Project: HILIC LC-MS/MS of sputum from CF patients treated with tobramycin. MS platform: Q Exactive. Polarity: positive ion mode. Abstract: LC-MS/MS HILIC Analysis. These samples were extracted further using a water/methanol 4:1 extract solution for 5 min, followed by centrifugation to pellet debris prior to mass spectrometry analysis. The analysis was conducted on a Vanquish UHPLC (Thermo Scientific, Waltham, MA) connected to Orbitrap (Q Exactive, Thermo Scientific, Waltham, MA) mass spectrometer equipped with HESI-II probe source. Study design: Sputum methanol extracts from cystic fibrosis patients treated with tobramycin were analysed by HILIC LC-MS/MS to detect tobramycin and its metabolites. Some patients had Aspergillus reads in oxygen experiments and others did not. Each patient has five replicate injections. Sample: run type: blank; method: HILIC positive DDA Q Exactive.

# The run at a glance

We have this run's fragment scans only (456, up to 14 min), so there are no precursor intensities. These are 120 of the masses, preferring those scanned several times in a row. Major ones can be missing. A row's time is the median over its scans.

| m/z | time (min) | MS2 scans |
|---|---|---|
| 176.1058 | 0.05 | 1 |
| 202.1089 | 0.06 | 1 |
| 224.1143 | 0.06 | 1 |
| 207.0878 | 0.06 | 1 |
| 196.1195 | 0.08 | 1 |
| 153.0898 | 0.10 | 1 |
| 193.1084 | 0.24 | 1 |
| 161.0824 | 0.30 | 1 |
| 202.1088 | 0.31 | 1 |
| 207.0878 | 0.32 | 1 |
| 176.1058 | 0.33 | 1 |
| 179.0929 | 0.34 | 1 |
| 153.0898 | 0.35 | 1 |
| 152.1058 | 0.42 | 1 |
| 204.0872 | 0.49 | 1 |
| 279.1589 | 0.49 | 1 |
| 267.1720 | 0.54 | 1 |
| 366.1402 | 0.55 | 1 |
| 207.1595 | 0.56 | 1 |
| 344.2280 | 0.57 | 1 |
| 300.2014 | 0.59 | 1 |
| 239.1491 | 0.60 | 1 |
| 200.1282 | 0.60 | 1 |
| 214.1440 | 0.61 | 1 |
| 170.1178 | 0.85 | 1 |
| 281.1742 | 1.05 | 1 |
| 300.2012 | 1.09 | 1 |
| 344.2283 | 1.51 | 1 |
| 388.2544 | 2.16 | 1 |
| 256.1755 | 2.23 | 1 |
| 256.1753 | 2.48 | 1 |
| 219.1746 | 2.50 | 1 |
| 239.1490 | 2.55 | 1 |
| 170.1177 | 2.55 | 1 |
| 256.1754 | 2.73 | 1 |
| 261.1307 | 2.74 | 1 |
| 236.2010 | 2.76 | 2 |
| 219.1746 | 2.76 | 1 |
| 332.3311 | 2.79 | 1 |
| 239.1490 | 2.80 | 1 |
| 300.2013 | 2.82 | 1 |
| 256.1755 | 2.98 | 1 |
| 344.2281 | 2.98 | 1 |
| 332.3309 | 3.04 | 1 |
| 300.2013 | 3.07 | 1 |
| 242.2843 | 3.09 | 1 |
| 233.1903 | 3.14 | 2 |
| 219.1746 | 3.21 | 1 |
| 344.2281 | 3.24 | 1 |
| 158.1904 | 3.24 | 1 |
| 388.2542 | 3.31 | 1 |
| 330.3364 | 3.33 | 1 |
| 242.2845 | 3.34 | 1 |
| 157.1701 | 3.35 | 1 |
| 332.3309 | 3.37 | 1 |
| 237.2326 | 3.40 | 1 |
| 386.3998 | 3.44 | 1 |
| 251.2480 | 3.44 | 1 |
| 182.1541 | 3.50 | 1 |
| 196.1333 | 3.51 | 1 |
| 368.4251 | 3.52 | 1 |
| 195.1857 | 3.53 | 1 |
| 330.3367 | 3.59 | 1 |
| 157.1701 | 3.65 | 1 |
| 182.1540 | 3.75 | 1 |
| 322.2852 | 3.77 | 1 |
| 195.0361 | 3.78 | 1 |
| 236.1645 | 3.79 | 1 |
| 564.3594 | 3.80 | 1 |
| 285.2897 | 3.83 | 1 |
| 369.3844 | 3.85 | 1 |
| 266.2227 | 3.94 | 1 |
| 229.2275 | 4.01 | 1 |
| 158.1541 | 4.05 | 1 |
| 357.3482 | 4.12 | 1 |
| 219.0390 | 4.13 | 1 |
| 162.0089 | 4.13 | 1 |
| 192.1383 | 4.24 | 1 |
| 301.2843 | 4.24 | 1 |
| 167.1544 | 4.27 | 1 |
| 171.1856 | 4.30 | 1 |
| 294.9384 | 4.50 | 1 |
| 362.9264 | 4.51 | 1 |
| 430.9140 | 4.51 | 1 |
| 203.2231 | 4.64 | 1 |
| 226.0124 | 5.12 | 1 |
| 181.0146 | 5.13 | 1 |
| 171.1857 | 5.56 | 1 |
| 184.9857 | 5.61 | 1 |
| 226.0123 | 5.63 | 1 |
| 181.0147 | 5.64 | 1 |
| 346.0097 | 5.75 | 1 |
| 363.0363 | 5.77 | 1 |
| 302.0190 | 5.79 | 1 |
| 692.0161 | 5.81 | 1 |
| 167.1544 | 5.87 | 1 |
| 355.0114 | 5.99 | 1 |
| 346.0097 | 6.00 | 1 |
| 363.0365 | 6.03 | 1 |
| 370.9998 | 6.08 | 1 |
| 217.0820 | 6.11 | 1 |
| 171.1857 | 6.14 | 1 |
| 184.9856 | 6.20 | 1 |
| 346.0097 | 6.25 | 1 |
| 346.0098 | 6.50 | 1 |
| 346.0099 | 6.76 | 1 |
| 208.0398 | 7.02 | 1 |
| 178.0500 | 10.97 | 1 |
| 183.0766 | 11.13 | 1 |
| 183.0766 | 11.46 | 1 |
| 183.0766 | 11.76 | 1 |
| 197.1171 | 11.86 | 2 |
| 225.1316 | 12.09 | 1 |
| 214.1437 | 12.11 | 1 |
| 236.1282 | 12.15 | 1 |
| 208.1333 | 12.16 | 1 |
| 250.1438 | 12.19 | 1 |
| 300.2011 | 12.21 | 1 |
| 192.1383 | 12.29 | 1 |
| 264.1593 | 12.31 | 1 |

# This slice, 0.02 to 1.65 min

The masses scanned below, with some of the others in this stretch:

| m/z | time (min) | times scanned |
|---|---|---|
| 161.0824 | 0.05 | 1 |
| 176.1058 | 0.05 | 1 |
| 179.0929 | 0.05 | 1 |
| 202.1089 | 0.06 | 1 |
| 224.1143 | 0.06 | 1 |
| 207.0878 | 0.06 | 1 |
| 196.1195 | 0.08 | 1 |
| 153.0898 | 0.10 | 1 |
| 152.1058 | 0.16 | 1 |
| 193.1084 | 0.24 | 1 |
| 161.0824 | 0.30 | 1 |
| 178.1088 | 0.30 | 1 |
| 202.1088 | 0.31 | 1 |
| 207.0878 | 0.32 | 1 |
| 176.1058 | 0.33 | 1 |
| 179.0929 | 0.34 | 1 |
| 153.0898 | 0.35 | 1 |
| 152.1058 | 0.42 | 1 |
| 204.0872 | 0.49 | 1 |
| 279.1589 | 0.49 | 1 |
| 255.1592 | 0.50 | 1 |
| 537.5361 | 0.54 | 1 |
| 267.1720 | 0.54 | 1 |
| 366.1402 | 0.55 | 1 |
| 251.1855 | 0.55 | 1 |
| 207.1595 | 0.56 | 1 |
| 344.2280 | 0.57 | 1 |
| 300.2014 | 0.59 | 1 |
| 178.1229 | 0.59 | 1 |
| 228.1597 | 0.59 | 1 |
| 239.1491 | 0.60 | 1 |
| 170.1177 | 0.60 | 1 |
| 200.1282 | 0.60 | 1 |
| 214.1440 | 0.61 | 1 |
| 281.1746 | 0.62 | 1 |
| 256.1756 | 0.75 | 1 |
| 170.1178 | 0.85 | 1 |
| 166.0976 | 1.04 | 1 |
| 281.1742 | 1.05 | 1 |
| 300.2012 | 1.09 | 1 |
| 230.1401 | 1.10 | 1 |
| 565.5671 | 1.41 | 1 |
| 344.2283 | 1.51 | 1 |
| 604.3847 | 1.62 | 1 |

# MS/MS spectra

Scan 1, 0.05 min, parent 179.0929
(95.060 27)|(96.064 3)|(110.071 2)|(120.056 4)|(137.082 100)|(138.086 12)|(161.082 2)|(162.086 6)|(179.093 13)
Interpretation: Ion formula C8H11N4O+; adduct and structure open.
Fragment ions:
179.093 = C8H11N4O+ (precursor)
137.082 = C6H9N4+ (loss of C2H2O)
120.056 = C6H6N3+ (loss of C2H5NO)
95.060 = C5H7N2+ (loss of C3H4N2O)

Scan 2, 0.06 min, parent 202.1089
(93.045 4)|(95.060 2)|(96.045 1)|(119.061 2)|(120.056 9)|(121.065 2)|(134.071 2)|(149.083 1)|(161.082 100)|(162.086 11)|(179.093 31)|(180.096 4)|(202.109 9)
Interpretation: Ion formula C10H12N5+; adduct and structure open.
Fragment ions:
202.109 = C10H12N5+ (precursor)
161.082 = C8H9N4+ (loss of C2H3N)
120.056 = C6H6N3+ (loss of C4H6N2)

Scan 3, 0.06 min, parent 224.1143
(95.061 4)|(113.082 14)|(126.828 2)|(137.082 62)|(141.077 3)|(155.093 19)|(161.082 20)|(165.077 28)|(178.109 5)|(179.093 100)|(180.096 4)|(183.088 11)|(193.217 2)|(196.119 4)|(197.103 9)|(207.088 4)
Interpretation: Ion formula C9H14N5O2+; adduct and structure open.
Fragment ions:
197.103 = C8H13N4O2+ (loss of HCN)
183.088 = C7H11N4O2+ (loss of C2H3N)
179.093 = C8H11N4O+ (loss of CH3NO)
178.109 = C8H12N5+ (loss of CH2O2)
165.077 = C7H9N4O+ (loss of C2H5NO)
161.082 = C8H9N4+ (loss of CH5NO2)
155.093 = C6H11N4O+ (loss of C3H3NO)
137.082 = C6H9N4+ (loss of C3H5NO2)
113.082 = C4H9N4+

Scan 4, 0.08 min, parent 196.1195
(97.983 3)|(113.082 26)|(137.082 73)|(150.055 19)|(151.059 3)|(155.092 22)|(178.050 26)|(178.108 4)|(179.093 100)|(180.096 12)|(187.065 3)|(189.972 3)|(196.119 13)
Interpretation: Likely formula C8H13N5O ([M+H]+, ion C8H14N5O+).
Fragment ions:
196.119 = C8H14N5O+ (precursor)
179.093 = C8H11N4O+ (loss of NH3)
155.092 = C6H11N4O+ (loss of C2H3N)
137.082 = C6H9N4+ (loss of C2H5NO)
113.082 = C4H9N4+ (loss of C4H5NO)

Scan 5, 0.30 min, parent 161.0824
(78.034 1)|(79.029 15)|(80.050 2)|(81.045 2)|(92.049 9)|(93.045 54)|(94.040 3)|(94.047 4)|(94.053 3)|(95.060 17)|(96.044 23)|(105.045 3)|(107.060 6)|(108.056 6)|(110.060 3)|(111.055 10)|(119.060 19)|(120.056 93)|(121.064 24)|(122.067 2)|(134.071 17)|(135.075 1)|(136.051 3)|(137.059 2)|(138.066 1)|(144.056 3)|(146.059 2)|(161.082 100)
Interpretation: Ion formula C8H9N4+; adduct and structure open.
Fragment ions:
161.082 = C8H9N4+ (precursor)
134.071 = C7H8N3+ (loss of HCN)
121.064 = C6H7N3+•
120.056 = C6H6N3+ (loss of C2H3N)
119.060 = C7H7N2+ (loss of CH2N2)
108.056 = C5H6N3+ (loss of C3H3N)
107.060 = C6H7N2+ (loss of C2H2N2)
95.060 = C5H7N2+ (loss of C3H2N2)
93.045 = C5H5N2+ (loss of C3H4N2)
92.049 = C6H6N+ (loss of C2H3N3)
79.029 = C4H3N2+ (loss of C4H6N2)

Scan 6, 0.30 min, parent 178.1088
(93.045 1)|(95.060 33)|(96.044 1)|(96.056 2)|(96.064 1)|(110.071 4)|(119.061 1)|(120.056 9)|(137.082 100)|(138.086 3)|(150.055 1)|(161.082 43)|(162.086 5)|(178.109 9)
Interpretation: Ion formula C8H12N5+; adduct and structure open.
Fragment ions:
178.109 = C8H12N5+ (precursor)
161.082 = C8H9N4+ (loss of NH3)
137.082 = C6H9N4+ (loss of C2H3N)
120.056 = C6H6N3+ (loss of C2H6N2)
95.060 = C5H7N2+ (loss of C3H5N3)

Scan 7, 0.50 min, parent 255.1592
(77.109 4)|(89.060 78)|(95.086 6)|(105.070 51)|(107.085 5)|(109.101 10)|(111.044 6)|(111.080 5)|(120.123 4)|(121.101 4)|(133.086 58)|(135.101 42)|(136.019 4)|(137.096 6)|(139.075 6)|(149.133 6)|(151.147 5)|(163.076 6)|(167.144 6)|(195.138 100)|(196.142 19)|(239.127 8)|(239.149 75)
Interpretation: Likely formula C14H22O4 ([M+H]+, ion C14H23O4+).
Fragment ions:
239.127 = C13H19O4+ (loss of CH4)
195.138 = C12H19O2+ (loss of C2H4O2)
167.144 = C11H19O+ (loss of C3H4O3)
151.147 = C11H19+
149.133 = C11H17+
139.075 = C8H11O2+
137.096 = C9H13O+
135.101 = C6H15O3+
121.101 = C9H13+
111.080 = C7H11O+
111.044 = C6H7O2+
109.101 = C8H13+
107.085 = C8H11+
105.070 = C8H9+
95.086 = C7H11+

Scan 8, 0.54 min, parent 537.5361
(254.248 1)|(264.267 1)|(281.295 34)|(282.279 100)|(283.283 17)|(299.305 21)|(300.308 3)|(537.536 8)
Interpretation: Likely formula C34H68N2O2 ([M+H]+, ion C34H69N2O2+). Likely class: Fatty Acyls.
Candidates for C34H68N2O2 [M+H]+, with the chance of each:
N-[2-(hexadecanoylamino)ethyl]hexadecanamide, CCCCCCCCCCCCCCCC(=O)NCCNC(=O)CCCCCCCCCCCCCCC: 61%
not listed: 39%
Fragment ions:
537.536 = C34H69N2O2+ (precursor)
299.305 = C18H39N2O+
282.279 = C18H36NO+
281.295 = C18H37N2+

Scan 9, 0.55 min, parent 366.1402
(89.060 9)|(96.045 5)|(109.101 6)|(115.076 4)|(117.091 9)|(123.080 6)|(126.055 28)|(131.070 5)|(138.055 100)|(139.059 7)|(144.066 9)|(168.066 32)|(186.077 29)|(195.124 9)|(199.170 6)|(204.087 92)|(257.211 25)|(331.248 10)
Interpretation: Likely formula C14H25NO11 ([M+H-H2O]+, ion C14H24NO10+). Likely class: Organooxygen compounds.
Candidates for C14H25NO11 [M+H-H2O]+, with the chance of each:
Glycan Lacto-N-biose, CC(=O)NC1C(O)OC(CO)C(O)C1OC1OC(CO)C(O)C(O)C1O: 6%
Gal.beta.1-4GlcNAc, CC(=O)NC1C(O)OC(CO)C(OC2OC(CO)C(O)C(O)C2O)C1O: 4%
not listed: 90%
Fragment ions:
204.087 = C8H14NO5+
186.077 = C8H12NO4+
168.066 = C8H10NO3+
144.066 = C6H10NO3+
138.055 = C7H8NO2+
131.070 = C6H11O3+
126.055 = C6H8NO2+
123.080 = C8H11O+
117.091 = C6H13O2+
115.076 = C6H11O2+
109.101 = C8H13+
96.045 = C5H6NO+
89.060 = C4H9O2+

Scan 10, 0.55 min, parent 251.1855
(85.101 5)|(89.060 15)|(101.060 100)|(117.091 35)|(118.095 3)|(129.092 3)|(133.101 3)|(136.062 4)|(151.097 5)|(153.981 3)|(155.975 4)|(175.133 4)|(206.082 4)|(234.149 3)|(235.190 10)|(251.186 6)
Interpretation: Ion formula C12H27O5+; adduct and structure open. Likely class: Organooxygen compounds.
Fragment ions:
251.186 = C12H27O5+ (precursor)
151.097 = C6H15O4+
117.091 = C6H13O2+
101.060 = C5H9O2+
89.060 = C4H9O2+
85.101 = C6H13+

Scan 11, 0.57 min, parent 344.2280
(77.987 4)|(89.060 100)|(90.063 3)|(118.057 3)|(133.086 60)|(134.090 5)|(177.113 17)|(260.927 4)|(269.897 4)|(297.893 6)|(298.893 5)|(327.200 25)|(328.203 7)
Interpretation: heptaethylene glycol, OCCOCCOCCOCCOCCOCCOCCO or a close isomer (C14H30O8, [M+NH4]+). Likely class: Organooxygen compounds.
Candidates for C14H30O8 [M+NH4]+, with the chance of each:
heptaethylene glycol, OCCOCCOCCOCCOCCOCCOCCO: 47%
not listed: 53%
Fragment ions:
327.200 = C14H31O8+ (loss of NH3)
177.113 = C8H17O4+
133.086 = C6H13O3+
89.060 = C4H9O2+

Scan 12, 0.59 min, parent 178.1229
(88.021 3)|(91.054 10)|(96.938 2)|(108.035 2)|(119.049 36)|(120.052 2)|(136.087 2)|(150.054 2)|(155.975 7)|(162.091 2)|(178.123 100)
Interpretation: Ion formula C11H16NO+; adduct and structure open. This scan alone may not settle the call.
Candidates for C11H16NO [M]+, with the chance of each:
[(E)-2-(4-hydroxyphenyl)ethenyl]-trimethylazanium, C[N+](C)(C)C=Cc1ccc(O)cc1: 9%
trimethyl(phenacyl)azanium, C[N+](C)(C)CC(=O)c1ccccc1: 3%
not listed: 88%
Fragment ions:
178.123 = C11H16NO+ (precursor)
162.091 = C10H12NO+ (loss of CH4)
119.049 = C8H7O+ (loss of C3H9N)
91.054 = C7H7+ (loss of C4H9NO)

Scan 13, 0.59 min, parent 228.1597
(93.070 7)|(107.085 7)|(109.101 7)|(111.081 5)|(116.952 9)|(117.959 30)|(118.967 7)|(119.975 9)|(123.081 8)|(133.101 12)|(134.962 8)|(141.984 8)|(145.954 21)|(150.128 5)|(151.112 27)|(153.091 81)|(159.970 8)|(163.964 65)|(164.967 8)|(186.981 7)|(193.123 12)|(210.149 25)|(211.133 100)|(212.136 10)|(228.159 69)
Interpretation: Ion formula C12H22NO3+; adduct and structure open.
Fragment ions:
228.159 = C12H22NO3+ (precursor)
211.133 = C12H19O3+ (loss of NH3)
210.149 = C12H20NO2+ (loss of H2O)
193.123 = C12H17O2+ (loss of H2O + NH3)
153.091 = C9H13O2+ (loss of C3H9NO)
151.112 = C10H15O+ (loss of C2H7NO2)
150.128 = C10H16N+ (loss of C2H6O3)
133.101 = C10H13+
123.081 = C8H11O+
111.081 = C7H11O+
109.101 = C8H13+
107.085 = C8H11+
93.070 = C7H9+

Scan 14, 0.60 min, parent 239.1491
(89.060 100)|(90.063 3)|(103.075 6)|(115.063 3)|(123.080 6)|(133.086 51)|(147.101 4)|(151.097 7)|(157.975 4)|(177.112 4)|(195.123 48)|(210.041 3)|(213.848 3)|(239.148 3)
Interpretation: Likely pentaethylene glycol, OCCOCCOCCOCCOCCO or a close isomer (C10H22O6, [M+H]+). Likely class: Organooxygen compounds.
Candidates for C10H22O6 [M+H]+, with the chance of each:
pentaethylene glycol, OCCOCCOCCOCCOCCO: 44%
not listed: 56%
Fragment ions:
239.148 = C10H23O6+ (precursor)
195.123 = C8H19O5+ (loss of C2H4O)
151.097 = C6H15O4+ (loss of C4H8O2)
133.086 = C6H13O3+
123.080 = C8H11O+
103.075 = C5H11O2+
89.060 = C4H9O2+

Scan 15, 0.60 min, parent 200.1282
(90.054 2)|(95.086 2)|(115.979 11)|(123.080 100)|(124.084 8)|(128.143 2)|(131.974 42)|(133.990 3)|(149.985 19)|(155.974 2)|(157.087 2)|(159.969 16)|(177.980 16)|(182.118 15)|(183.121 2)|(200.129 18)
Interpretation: Ion formula C10H18NO3+; adduct and structure open.
Fragment ions:
200.129 = C10H18NO3+ (precursor)
182.118 = C10H16NO2+ (loss of H2O)
123.080 = C8H11O+ (loss of C2H7NO2)

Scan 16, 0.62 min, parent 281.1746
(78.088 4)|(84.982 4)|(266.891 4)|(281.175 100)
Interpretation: Ion formula probably C16H25O4+.

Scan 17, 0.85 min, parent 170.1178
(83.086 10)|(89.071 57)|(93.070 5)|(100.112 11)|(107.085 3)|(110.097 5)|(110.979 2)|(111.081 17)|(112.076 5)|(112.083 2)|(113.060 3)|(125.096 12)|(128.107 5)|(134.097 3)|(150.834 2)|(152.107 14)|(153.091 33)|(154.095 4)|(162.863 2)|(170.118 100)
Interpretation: Likely formula C9H15NO2 ([M+H]+, ion C9H16NO2+).
Fragment ions:
170.118 = C9H16NO2+ (precursor)
153.091 = C9H13O2+ (loss of NH3)
152.107 = C9H14NO+ (loss of H2O)
134.097 = C9H12N+ (loss of 2 H2O)
128.107 = C7H14NO+ (loss of C2H2O)
125.096 = C8H13O+ (loss of CH3NO)
113.060 = C6H9O2+ (loss of C3H7N)
112.076 = C6H10NO+ (loss of C3H6O)
111.081 = C7H11O+ (loss of C2H5NO)
110.097 = C7H12N+ (loss of C2H4O2)
107.085 = C8H11+ (loss of CH5NO2)
100.112 = C6H14N+ (loss of C3H2O2)
93.070 = C7H9+ (loss of C2H7NO2)
83.086 = C6H11+ (loss of C3H5NO2)

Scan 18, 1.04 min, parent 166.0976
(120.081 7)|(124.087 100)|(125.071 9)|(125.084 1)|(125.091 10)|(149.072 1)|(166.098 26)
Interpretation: Likely formula C8H11N3O ([M+H]+, ion C8H12N3O+). Likely class: Organonitrogen compounds.
Candidates for C8H11N3O [M+H]+, with the chance of each:
N-(4,6-dimethylpyrimidin-2-yl)acetamide, CC(=O)Nc1nc(C)cc(C)n1: 5%
N-(2,5-dimethylpyrimidin-4-yl)acetamide, CC(=O)Nc1nc(C)ncc1C (in silico): 5%
not listed: 90%
Fragment ions:
166.098 = C8H12N3O+ (precursor)
125.071 = C6H9N2O+ (loss of C2H3N)
124.087 = C6H10N3+ (loss of C2H2O)

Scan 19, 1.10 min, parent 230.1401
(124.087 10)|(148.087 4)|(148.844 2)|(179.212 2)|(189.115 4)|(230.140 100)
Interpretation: Ion formula C12H16N5+; adduct and structure open.
Fragment ions:
230.140 = C12H16N5+ (precursor)
148.087 = C8H10N3+ (loss of C4H6N2)
124.087 = C6H10N3+

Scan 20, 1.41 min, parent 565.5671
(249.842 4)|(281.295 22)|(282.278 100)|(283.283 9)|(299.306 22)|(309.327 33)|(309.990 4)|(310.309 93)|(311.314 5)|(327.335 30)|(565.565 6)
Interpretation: Likely formula C36H72N2O2 ([M+H]+, ion C36H73N2O2+). Likely class: Fatty Acyls.
Candidates for C36H72N2O2 [M+H]+, with the chance of each:
N-[2-(hexadecanoylamino)ethyl]octadecanamide, CCCCCCCCCCCCCCCCCC(=O)NCCNC(=O)CCCCCCCCCCCCCCC: 56%
not listed: 44%
Fragment ions:
565.565 = C36H73N2O2+ (precursor)
310.309 = C20H40NO+
309.327 = C20H41N2+
299.306 = C18H39N2O+
282.278 = C18H36NO+
281.295 = C18H37N2+

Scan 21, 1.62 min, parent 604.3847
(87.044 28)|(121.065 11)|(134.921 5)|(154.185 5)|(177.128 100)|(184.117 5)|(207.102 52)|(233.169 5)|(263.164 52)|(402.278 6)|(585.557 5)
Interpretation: [M+NH4]+ of C34H50O8, probably Cc1cc(CCC(=O)OCCOCCOCCOC(=O)CCc2cc(C)c(O)c(C(C)(C)C)c2)cc(C(C)(C)C)c1O.
Candidates for C34H50O8 [M+NH4]+, with the chance of each:
Cc1cc(CCC(=O)OCCOCCOCCOC(=O)CCc2cc(C)c(O)c(C(C)(C)C)c2)cc(C(C)(C)C)c1O: 83%
not listed: 17%
Fragment ions:
263.164 = C16H23O3+ from *CCOC(=O)CCc1cc(C)c(O)c(C(C)(C)C)c1
207.102 = C12H15O3+
177.128 = C12H17O+ from *Cc1cc(C)c(O)c(C(C)(C)C)c1
121.065 = C8H9O+
87.044 = C4H7O2+

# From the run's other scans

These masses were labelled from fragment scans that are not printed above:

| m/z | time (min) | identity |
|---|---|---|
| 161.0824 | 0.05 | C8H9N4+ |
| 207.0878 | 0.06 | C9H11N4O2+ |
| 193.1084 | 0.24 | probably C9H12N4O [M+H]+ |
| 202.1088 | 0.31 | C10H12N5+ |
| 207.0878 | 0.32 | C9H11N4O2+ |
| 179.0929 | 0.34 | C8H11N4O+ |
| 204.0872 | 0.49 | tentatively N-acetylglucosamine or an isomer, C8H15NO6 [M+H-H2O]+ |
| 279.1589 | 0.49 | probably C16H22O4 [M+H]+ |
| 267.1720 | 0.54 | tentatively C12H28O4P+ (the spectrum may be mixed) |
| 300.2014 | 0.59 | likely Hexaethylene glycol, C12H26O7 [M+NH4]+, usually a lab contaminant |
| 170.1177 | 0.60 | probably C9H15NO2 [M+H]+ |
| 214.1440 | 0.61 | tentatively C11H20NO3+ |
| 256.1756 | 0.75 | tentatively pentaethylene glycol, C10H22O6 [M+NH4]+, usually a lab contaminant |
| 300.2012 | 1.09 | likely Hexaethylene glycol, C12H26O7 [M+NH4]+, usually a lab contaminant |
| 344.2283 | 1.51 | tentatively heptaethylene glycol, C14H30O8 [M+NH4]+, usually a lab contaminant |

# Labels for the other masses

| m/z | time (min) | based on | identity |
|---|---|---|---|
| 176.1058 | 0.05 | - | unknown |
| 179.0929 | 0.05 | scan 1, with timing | probably [M+H-NH3]+ of the molecule that gives 196.1195 (C8H13N5O) |
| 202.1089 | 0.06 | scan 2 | C10H12N5+ |
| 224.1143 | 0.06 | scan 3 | C9H14N5O2+ |
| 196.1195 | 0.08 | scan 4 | probably C8H13N5O [M+H]+ |
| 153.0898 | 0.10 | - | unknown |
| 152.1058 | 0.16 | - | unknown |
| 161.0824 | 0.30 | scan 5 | C8H9N4+ |
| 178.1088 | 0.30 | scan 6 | C8H12N5+ |
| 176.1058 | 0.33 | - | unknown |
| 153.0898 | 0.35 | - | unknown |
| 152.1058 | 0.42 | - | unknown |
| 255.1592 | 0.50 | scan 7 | probably C14H22O4 [M+H]+ |
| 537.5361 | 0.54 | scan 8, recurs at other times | probably C34H68N2O2 [M+H]+ (perhaps background, or a peak's tail) |
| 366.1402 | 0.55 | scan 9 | probably C14H25NO11 [M+H-H2O]+ |
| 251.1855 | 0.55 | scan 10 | C12H27O5+ |
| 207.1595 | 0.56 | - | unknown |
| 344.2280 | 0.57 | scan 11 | heptaethylene glycol or an isomer, C14H30O8 [M+NH4]+, usually a lab contaminant |
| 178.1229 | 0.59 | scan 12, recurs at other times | probably C11H16NO+ (perhaps background, or a peak's tail) |
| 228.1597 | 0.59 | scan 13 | C12H22NO3+ |
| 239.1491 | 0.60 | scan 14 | likely pentaethylene glycol or an isomer, C10H22O6 [M+H]+, usually a lab contaminant |
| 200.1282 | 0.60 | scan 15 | C10H18NO3+ |
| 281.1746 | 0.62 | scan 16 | tentatively C16H25O4+ |
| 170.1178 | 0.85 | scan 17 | probably C9H15NO2 [M+H]+ |
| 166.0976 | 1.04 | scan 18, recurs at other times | probably C8H11N3O [M+H]+ (perhaps background, or a peak's tail) |
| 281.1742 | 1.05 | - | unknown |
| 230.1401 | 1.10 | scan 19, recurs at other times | C12H16N5+ (perhaps background, or a peak's tail) |
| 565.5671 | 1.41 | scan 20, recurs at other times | probably C36H72N2O2 [M+H]+ (perhaps background, or a peak's tail) |
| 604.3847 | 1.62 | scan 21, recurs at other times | likely Cc1cc(CCC(=O)OCCOCCOCCOC(=O)CCc2cc(C)c(O)c(C(C)(C)C)c2)cc(C(C)(C)C)c1O, C34H50O8 [M+NH4]+, usually a lab contaminant (perhaps background, or a peak's tail) |

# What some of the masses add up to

- At 0.08 min, 2 masses probably come from one molecule, C8H13N5O: 196.1195 [M+H]+ and 179.0929 [M+H-NH3]+.